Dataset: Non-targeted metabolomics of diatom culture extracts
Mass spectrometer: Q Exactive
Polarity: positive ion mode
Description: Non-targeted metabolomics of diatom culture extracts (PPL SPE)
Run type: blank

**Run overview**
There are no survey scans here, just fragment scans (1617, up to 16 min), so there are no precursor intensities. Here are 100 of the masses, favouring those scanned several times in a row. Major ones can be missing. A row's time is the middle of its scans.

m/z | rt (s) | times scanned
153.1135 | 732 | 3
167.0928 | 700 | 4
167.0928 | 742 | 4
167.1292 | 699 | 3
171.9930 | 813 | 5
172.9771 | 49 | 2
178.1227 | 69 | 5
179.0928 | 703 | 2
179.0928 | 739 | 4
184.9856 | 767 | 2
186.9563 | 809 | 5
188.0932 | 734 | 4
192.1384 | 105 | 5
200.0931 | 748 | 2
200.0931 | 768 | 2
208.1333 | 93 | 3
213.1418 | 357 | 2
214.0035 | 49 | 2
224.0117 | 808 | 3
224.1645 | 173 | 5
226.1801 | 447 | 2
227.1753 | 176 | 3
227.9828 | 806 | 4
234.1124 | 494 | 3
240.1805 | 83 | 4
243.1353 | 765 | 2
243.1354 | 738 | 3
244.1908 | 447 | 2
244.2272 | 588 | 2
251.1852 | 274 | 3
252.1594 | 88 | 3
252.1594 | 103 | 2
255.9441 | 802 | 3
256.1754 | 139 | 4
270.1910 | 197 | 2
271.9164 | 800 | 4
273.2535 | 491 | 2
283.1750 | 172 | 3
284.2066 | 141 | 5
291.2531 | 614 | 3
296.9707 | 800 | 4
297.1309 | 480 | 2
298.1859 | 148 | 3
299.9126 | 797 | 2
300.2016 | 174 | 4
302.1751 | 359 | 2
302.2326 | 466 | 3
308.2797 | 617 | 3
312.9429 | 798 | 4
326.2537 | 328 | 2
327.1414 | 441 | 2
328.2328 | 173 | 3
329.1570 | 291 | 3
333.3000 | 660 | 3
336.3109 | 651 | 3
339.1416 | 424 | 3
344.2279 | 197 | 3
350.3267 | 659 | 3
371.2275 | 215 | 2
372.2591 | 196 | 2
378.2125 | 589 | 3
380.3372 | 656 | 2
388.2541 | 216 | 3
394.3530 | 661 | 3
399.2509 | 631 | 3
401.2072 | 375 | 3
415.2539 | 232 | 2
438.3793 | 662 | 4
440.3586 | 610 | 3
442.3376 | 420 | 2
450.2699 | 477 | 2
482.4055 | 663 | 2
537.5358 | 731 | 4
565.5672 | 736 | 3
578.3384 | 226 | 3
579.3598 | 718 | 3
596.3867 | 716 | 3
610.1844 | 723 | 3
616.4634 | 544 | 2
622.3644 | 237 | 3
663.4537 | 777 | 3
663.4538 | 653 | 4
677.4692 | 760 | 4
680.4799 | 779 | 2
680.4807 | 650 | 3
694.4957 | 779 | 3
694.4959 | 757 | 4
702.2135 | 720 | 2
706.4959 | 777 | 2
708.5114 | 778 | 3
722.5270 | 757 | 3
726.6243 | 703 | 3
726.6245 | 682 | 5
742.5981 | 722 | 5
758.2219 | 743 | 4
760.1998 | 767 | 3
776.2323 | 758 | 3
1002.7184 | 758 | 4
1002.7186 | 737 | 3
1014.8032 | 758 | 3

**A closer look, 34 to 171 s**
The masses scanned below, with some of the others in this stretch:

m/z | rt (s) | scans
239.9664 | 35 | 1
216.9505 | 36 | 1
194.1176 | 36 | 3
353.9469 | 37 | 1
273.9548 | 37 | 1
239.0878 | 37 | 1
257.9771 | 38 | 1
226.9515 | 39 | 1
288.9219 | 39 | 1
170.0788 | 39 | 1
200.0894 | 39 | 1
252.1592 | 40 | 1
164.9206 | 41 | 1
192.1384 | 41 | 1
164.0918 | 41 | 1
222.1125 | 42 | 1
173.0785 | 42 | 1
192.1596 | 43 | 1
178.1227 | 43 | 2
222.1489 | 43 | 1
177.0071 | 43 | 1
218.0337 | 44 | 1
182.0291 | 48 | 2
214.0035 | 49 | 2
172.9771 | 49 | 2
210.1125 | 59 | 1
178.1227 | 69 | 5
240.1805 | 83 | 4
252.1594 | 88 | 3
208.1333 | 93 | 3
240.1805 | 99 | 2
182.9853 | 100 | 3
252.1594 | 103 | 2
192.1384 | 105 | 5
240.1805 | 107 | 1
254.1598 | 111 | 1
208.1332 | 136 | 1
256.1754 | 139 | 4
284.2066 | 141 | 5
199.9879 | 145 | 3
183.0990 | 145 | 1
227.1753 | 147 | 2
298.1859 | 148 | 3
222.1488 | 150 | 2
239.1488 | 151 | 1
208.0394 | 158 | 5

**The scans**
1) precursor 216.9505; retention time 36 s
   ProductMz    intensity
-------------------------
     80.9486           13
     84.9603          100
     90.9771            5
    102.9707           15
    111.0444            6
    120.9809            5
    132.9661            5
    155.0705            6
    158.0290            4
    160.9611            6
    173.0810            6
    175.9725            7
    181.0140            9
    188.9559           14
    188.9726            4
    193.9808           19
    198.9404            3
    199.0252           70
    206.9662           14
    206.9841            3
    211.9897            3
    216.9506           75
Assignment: Reads as inorganic or metal-containing ion.

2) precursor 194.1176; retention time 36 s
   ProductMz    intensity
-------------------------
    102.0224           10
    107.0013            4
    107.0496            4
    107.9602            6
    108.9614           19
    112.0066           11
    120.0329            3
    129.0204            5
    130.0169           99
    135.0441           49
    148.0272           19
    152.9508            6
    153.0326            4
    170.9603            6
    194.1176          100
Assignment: Ion formula probably C11H16NO2+. Some main peaks are unassigned, so the spectrum may be mixed.

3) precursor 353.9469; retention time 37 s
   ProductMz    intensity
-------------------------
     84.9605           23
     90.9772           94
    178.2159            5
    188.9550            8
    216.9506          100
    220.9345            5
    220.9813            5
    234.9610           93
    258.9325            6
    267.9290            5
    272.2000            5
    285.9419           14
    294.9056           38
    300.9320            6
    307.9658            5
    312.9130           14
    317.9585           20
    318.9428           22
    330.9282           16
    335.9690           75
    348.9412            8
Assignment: Reads as inorganic or metal-containing ion.

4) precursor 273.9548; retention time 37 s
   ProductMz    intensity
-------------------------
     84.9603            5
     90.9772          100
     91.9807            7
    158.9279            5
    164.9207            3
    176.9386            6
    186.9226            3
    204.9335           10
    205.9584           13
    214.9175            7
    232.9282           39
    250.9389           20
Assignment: Reads as inorganic or metal-containing ion.

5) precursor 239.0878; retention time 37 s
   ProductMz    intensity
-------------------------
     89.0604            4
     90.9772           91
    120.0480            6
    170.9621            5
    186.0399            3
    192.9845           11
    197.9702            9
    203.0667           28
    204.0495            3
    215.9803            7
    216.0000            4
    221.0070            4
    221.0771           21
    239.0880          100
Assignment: Losses from the precursor: H2O to 221.0771, 2 H2O to 203.0667. No formula scored well. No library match.

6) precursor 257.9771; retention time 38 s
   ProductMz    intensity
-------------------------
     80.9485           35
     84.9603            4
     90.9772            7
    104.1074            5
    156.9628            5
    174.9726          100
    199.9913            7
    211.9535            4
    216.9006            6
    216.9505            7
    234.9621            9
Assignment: Reads as inorganic or metal-containing ion.

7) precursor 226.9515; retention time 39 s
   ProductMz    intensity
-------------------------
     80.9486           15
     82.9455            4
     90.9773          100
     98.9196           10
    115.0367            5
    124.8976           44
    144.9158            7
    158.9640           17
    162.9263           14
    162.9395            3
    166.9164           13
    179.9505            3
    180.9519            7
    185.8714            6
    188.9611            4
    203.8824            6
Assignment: Reads as salt cluster ion.

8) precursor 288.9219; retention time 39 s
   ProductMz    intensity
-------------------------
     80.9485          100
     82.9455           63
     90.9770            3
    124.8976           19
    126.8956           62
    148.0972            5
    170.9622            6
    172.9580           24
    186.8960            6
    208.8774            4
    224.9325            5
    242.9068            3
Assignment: Reads as inorganic or metal-containing ion.

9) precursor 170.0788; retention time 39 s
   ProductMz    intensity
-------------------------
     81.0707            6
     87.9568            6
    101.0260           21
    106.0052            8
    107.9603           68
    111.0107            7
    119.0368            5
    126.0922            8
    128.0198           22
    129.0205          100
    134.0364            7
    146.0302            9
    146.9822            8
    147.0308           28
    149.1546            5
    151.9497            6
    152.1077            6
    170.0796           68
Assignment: No formula scored well. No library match.

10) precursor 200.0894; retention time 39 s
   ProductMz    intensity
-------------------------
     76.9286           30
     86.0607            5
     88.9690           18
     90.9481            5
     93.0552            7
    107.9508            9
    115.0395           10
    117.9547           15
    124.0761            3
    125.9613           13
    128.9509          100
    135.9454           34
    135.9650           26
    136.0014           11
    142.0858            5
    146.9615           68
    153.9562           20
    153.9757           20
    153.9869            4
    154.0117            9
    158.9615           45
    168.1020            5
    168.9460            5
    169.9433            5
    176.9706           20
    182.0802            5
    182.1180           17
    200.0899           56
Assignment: Reads as inorganic or metal-containing ion.

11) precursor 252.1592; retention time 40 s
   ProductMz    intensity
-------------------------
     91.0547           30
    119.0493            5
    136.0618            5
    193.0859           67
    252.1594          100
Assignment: C14H22NO3+; most likely C14H22NO3 as [M]+. No structure assigned.
Candidates for C14H22NO3 [M]+, with the chance of each: C[N+](C)(C)CCOC(=O)C(O)Cc1ccccc1 (in silico): 0.14; other: 0.86
Peak formulas, by exact mass: m/z 91.0547 C7H7+; m/z 119.0493 C8H7O+; m/z 193.0859 C11H13O3+; m/z 252.1594 C14H22NO3+ (precursor)

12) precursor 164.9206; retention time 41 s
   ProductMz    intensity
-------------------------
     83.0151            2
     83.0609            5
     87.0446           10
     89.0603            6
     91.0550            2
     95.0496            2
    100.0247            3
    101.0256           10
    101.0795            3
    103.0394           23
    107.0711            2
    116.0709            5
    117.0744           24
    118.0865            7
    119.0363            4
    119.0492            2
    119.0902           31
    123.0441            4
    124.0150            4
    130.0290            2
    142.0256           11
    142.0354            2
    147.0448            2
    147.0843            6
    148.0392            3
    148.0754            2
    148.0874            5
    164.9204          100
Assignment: No formula scored well. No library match.

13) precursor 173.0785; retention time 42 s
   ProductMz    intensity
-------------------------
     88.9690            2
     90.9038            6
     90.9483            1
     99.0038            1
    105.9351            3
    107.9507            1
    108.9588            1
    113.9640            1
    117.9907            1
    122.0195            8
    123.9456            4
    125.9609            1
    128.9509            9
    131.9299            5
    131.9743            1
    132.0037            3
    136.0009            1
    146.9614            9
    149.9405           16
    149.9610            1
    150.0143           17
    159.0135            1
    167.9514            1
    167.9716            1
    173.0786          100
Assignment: Ion formula probably C6H14NaO4+. The call may need more than this one scan.

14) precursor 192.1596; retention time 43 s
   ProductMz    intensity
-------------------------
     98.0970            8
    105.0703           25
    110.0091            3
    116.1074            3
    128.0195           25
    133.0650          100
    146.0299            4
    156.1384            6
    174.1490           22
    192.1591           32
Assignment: Ion formula probably C9H22NO3+. The call may need more than this one scan.

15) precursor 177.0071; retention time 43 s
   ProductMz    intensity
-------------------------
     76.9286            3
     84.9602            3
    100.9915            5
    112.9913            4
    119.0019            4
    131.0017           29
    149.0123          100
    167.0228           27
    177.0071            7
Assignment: Reads as metal adduct ion.

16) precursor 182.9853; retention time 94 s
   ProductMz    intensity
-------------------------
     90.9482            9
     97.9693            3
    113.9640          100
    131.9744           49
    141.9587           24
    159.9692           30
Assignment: Reads as inorganic or metal-containing ion.

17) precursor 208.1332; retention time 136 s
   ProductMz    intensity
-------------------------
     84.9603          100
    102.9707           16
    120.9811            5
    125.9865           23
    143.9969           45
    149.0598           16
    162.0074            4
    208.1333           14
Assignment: Ion formula probably C12H18NO2+. Some main peaks are unassigned, so the spectrum may be mixed.

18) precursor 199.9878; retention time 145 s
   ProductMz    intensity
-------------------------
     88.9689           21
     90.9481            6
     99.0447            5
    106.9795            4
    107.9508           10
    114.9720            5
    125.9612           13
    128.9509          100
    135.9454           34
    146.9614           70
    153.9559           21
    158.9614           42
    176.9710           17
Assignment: Reads as inorganic or metal-containing ion.

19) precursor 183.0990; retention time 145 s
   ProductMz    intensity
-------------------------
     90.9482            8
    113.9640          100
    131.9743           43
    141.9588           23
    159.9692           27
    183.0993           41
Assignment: Reads as inorganic or metal-containing ion.

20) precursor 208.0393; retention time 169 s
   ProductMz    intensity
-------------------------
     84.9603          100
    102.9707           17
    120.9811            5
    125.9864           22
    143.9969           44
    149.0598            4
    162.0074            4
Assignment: Probably not a sample metabolite as such: calcium adduct ion, CaC7H10N3O2+.

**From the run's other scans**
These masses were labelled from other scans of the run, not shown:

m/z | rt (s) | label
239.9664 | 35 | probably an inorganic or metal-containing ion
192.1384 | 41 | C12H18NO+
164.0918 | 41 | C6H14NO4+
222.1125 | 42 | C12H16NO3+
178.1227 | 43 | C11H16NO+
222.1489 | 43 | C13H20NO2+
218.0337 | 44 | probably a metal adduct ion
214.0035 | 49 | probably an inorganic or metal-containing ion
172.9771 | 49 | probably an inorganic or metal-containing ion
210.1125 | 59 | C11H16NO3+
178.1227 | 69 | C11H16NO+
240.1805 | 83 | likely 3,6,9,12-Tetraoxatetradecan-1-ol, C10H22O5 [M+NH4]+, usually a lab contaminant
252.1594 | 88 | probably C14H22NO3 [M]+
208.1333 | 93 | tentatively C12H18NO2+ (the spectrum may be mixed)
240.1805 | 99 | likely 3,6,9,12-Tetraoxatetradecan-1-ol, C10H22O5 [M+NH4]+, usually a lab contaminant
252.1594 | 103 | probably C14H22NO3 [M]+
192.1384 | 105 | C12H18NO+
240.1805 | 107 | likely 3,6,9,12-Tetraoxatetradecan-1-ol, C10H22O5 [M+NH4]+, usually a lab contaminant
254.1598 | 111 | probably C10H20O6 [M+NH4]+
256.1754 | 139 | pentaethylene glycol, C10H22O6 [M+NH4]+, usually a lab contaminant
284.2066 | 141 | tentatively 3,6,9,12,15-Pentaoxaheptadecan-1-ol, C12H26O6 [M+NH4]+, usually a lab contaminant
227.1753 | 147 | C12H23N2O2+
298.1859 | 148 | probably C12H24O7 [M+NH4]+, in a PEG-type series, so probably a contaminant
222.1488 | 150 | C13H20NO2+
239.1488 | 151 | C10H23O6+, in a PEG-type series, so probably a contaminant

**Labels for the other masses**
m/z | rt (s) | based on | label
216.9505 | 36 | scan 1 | probably an inorganic or metal-containing ion
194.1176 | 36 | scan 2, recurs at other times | tentatively C11H16NO2+ (the spectrum may be mixed) (perhaps background, or a peak's tail)
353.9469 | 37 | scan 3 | probably an inorganic or metal-containing ion
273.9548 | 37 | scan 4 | probably an inorganic or metal-containing ion
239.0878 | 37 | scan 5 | no label
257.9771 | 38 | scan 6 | probably an inorganic or metal-containing ion
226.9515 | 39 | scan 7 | probably a salt cluster ion
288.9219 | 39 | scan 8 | probably an inorganic or metal-containing ion
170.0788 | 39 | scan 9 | no label
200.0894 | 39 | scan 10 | probably an inorganic or metal-containing ion
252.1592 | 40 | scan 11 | probably C14H22NO3 [M]+
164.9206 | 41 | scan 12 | no label
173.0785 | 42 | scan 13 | tentatively C6H14NaO4+
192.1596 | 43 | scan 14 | tentatively C9H22NO3+
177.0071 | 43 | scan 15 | probably a metal adduct ion
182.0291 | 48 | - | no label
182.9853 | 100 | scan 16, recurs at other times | probably an inorganic or metal-containing ion (perhaps background, or a peak's tail)
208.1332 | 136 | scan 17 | tentatively C12H18NO2+ (the spectrum may be mixed)
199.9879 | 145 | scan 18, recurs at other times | probably an inorganic or metal-containing ion (perhaps background, or a peak's tail)
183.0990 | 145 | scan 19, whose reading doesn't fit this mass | no label
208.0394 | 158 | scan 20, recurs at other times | probably a calcium adduct ion (perhaps background, or a peak's tail)